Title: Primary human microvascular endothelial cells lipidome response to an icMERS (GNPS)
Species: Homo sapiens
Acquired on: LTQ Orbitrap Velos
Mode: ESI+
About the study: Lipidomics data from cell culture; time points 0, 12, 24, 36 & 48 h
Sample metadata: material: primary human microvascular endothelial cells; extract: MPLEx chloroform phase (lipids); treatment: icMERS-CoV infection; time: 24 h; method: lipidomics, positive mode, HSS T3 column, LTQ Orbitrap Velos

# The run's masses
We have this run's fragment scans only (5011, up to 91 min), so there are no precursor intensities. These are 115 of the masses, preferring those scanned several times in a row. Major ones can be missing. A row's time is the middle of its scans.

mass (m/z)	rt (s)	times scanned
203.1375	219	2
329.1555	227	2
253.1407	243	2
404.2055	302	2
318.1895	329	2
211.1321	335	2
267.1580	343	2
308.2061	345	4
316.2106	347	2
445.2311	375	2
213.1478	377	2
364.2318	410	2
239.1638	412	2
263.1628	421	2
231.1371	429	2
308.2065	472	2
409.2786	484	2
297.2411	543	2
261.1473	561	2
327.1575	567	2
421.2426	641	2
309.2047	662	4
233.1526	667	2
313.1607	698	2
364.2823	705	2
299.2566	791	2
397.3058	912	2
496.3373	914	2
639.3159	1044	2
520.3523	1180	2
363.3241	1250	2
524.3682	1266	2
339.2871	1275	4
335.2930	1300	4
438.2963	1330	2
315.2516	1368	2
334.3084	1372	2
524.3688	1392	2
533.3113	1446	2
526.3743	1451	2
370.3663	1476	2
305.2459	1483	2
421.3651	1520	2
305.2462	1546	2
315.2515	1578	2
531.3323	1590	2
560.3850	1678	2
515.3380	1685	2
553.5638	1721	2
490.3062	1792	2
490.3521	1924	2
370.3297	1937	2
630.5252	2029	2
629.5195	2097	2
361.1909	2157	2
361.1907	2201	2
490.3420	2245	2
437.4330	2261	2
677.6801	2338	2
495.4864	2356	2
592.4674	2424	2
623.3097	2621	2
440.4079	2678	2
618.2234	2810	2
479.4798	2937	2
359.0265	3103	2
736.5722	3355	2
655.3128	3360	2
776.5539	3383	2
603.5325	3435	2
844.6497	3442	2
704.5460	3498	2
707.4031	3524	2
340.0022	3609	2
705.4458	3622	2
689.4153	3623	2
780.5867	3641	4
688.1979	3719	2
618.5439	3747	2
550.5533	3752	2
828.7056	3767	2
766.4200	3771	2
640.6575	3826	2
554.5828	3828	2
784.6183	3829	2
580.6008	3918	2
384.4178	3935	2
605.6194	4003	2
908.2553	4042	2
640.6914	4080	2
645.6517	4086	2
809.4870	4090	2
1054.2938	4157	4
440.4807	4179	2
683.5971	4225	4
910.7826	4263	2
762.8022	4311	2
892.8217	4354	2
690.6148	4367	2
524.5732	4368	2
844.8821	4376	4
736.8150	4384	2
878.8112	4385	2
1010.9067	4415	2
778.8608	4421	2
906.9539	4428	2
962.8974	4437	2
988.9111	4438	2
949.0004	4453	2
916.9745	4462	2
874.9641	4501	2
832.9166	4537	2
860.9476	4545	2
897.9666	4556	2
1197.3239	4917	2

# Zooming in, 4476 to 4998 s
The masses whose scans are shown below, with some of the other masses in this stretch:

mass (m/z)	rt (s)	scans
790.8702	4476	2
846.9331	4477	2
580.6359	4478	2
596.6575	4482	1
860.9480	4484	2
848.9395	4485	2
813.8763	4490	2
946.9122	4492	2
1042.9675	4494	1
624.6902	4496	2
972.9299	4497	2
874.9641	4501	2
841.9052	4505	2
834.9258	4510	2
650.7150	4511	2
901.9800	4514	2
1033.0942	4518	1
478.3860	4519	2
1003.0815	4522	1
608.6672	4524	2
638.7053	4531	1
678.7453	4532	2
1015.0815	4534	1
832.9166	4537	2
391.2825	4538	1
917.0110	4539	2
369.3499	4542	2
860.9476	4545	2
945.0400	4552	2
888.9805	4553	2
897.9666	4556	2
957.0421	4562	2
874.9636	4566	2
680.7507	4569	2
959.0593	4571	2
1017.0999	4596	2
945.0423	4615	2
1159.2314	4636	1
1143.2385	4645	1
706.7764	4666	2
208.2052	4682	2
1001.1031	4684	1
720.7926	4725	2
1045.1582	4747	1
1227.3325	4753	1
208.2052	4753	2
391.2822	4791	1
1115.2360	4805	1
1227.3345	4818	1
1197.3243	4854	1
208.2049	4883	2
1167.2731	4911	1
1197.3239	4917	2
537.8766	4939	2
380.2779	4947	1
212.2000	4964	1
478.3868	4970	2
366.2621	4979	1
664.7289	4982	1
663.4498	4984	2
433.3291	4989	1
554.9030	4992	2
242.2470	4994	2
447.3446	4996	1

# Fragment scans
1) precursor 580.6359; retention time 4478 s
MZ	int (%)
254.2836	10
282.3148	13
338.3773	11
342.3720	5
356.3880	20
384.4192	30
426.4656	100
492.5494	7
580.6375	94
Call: The ion is C39H82NO+. Likely class: Organonitrogen compounds.
Peak formulas, by exact mass:
  580.6375 precursor
  492.5494 C34H70N+ (C5H12O lost)
  426.4656 C28H60NO+
  384.4192 C25H54NO+
  356.3880 C23H50NO+
  342.3720 C22H48NO+
  338.3773 C23H48N+
  282.3148 C19H40N+
  254.2836 C17H36N+

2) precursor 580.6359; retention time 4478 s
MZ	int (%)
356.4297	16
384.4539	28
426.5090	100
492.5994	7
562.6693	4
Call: The ion is C39H82NO+. This scan alone may not settle the call. Some main peaks are unassigned, so the spectrum may be mixed.

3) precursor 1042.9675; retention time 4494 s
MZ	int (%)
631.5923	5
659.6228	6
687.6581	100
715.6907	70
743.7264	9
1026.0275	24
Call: Best ion formula, uncertain: C67H128NO6+. This scan alone may not settle the call.

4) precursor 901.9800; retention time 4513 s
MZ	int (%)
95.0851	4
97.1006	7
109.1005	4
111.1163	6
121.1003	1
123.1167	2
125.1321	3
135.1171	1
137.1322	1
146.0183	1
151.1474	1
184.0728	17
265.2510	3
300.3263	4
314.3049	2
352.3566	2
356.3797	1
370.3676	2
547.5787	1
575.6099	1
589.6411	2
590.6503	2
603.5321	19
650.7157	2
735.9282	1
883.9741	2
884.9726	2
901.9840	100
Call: Fragments with one fitting formula: 151.1474 C11H19+, 137.1322 C10H17+, 125.1321 C9H17+, 123.1167 C9H15+, 121.1003 C9H13+, 111.1163 C8H15+, 109.1005 C8H13+, 97.1006 C7H13+, 95.0851 C7H11+. No confident formula. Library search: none.

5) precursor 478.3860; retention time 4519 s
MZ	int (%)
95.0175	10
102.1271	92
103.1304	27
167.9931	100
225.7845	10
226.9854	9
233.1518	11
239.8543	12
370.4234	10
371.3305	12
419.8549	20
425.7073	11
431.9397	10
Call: Best ion formula, uncertain: C29H52NO4+. This scan alone may not settle the call.

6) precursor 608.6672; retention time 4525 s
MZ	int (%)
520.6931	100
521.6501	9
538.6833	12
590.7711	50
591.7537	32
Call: The ion is C41H86NO+. This scan alone may not settle the call.

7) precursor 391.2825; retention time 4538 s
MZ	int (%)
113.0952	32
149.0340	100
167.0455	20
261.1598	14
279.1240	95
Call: Best ion formula, uncertain: C24H39O4+. Some main peaks are unassigned, so the spectrum may be mixed.

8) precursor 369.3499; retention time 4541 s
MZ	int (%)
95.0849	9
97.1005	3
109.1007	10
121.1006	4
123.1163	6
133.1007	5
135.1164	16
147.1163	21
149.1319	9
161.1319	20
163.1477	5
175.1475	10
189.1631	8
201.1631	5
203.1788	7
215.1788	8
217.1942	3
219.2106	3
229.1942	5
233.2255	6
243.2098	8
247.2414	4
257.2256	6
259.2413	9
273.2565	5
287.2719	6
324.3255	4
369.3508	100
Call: The ion is C27H45+.
Peak formulas, by exact mass:
  369.3508 precursor
  287.2719 C21H35+ (C6H10 lost)
  273.2565 C20H33+ (C7H12 lost)
  259.2413 C19H31+
  257.2256 C19H29+
  247.2414 C18H31+
  243.2098 C18H27+
  233.2255 C17H29+
  229.1942 C17H25+
  219.2106 C16H27+
  217.1942 C16H25+
  215.1788 C16H23+
  203.1788 C15H23+
  201.1631 C15H21+
  189.1631 C14H21+
  175.1475 C13H19+
  163.1477 C12H19+
  161.1319 C12H17+
  149.1319 C11H17+
  147.1163 C11H15+
  135.1164 C10H15+
  133.1007 C10H13+
  123.1163 C9H15+
  121.1006 C9H13+
  109.1007 C8H13+
  97.1005 C7H13+
  95.0849 C7H11+

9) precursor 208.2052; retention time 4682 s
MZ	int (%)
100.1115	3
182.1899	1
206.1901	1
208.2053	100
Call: The ion is C14H26N+.
Peak formulas, by exact mass:
  208.2053 precursor
  182.1899 C12H24N+ (C2H2 lost)
  100.1115 C6H14N+

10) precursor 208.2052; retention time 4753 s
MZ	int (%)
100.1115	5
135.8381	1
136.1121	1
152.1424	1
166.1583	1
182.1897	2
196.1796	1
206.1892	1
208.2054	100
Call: The ion is C14H26N+.
Peak formulas, by exact mass:
  208.2054 precursor
  182.1897 C12H24N+ (C2H2 lost)
  166.1583 C11H20N+ (C3H6 lost)
  152.1424 C10H18N+ (C4H8 lost)
  136.1121 C9H14N+ (C5H12 lost)
  100.1115 C6H14N+

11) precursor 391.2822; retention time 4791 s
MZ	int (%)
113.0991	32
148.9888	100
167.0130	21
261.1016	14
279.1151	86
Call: Best ion formula, uncertain: C24H39O4+. Some main peaks are unassigned, so the spectrum may be mixed.

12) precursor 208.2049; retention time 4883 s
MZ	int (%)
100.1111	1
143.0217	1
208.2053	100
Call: The ion is C14H26N+. This scan alone may not settle the call.
Peak formulas, by exact mass:
  208.2053 precursor
  100.1111 C6H14N+

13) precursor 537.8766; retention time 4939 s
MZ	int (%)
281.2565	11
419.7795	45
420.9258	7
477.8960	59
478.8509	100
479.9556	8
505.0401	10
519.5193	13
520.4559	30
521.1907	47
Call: Reads as inorganic or metal-containing ion. This scan alone may not settle the call.

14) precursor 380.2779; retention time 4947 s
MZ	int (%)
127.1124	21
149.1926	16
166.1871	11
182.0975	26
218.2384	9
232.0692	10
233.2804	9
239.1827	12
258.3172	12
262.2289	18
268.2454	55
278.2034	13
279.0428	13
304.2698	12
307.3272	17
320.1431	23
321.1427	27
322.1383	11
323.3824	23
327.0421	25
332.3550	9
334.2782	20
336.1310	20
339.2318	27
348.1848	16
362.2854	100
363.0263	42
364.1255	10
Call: Best ion formula, uncertain: C22H38NO4+.

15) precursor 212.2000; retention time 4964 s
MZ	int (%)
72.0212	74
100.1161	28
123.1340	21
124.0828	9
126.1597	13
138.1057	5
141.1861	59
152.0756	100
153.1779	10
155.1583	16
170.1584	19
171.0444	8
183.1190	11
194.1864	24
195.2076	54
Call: Best ion formula, uncertain: C13H26NO+. Some main peaks are unassigned, so the spectrum may be mixed.

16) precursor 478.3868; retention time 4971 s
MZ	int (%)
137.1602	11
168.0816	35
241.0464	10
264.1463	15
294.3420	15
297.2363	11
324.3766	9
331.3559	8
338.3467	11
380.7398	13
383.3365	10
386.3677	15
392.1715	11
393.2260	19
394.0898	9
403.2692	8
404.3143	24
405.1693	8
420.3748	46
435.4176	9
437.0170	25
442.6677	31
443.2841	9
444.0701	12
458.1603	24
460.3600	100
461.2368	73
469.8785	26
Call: Best ion formula, uncertain: C29H52NO4+. This scan alone may not settle the call.

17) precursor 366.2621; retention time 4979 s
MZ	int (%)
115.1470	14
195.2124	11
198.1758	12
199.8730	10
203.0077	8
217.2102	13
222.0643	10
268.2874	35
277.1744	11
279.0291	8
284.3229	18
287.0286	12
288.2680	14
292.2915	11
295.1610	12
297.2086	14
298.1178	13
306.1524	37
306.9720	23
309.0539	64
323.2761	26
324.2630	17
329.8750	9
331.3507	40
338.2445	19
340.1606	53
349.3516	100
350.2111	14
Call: Best ion formula, uncertain: C21H36NO4+. Some main peaks are unassigned, so the spectrum may be mixed.

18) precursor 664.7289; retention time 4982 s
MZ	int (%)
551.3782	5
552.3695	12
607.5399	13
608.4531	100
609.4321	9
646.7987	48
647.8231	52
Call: Reads as inorganic or metal-containing ion. This scan alone may not settle the call.

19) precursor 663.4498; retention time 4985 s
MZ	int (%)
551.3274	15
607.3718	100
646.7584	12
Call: The ion is C42H64O4P+. This scan alone may not settle the call. Some main peaks are unassigned, so the spectrum may be mixed.

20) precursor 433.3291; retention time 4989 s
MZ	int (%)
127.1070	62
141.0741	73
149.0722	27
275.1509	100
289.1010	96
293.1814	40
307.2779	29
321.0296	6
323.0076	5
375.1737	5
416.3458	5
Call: Best ion formula, uncertain: C27H45O4+. This scan alone may not settle the call. Some main peaks are unassigned, so the spectrum may be mixed.

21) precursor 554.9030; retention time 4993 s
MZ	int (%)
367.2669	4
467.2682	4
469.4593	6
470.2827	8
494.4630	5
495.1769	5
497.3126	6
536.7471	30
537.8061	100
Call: Reads as inorganic or metal-containing ion. This scan alone may not settle the call.

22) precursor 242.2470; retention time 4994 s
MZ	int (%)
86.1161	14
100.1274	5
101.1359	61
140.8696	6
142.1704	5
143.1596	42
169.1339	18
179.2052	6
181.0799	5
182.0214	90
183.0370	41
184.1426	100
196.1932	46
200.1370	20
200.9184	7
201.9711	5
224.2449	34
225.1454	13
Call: Best ion formula, uncertain: C15H32NO+. This scan alone may not settle the call. Some main peaks are unassigned, so the spectrum may be mixed.

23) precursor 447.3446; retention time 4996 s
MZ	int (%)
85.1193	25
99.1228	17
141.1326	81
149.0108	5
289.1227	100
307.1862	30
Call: Best ion formula, uncertain: C28H47O4+. Some main peaks are unassigned, so the spectrum may be mixed.

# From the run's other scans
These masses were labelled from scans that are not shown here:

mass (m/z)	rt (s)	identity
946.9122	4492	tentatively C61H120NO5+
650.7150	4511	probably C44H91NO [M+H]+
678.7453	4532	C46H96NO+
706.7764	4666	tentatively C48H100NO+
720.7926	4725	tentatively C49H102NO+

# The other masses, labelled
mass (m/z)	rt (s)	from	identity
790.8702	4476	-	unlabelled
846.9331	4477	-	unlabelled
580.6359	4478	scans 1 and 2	C39H82NO+
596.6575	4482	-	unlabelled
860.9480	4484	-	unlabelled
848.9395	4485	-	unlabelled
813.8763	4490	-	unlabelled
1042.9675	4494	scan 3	tentatively C67H128NO6+
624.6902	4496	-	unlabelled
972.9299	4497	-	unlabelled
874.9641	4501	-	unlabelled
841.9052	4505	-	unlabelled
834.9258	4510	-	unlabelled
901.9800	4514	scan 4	unlabelled
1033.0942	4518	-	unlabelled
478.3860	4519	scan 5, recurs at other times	tentatively C29H52NO4+ (perhaps background, or a peak's tail)
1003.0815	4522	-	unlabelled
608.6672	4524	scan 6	probably C41H86NO+
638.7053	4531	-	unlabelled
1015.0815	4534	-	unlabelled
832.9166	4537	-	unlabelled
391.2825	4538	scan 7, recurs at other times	tentatively C24H39O4+ (the spectrum may be mixed) (perhaps background, or a peak's tail)
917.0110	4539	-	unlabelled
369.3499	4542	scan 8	C27H45+
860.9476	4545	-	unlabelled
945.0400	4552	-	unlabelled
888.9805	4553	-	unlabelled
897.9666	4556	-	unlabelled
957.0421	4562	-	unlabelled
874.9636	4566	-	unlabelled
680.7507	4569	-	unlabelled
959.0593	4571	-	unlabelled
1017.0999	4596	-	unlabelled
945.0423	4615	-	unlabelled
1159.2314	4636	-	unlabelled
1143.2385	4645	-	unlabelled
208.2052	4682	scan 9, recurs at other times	C14H26N+ (perhaps background, or a peak's tail)
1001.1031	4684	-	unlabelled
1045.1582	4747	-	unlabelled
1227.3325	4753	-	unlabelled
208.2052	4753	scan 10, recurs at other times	C14H26N+ (perhaps background, or a peak's tail)
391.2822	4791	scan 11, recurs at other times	tentatively C24H39O4+ (the spectrum may be mixed) (perhaps background, or a peak's tail)
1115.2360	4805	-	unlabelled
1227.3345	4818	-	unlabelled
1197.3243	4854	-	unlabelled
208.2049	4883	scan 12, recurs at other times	probably C14H26N+ (perhaps background, or a peak's tail)
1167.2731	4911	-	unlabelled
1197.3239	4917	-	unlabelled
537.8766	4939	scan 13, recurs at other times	probably an inorganic or metal-containing ion (perhaps background, or a peak's tail)
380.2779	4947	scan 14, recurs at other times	tentatively C22H38NO4+ (perhaps background, or a peak's tail)
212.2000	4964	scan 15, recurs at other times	tentatively C13H26NO+ (the spectrum may be mixed) (perhaps background, or a peak's tail)
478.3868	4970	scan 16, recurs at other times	tentatively C29H52NO4+ (perhaps background, or a peak's tail)
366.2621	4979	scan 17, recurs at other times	tentatively C21H36NO4+ (the spectrum may be mixed) (perhaps background, or a peak's tail)
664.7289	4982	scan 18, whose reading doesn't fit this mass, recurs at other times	unlabelled (perhaps background, or a peak's tail)
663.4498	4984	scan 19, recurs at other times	probably C42H64O4P+ (the spectrum may be mixed) (perhaps background, or a peak's tail)
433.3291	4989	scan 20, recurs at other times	tentatively C27H45O4+ (the spectrum may be mixed) (perhaps background, or a peak's tail)
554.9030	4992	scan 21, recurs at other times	probably an inorganic or metal-containing ion (perhaps background, or a peak's tail)
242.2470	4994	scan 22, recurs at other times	tentatively C15H32NO+ (the spectrum may be mixed) (perhaps background, or a peak's tail)
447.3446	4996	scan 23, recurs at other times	tentatively C28H47O4+ (the spectrum may be mixed) (perhaps background, or a peak's tail)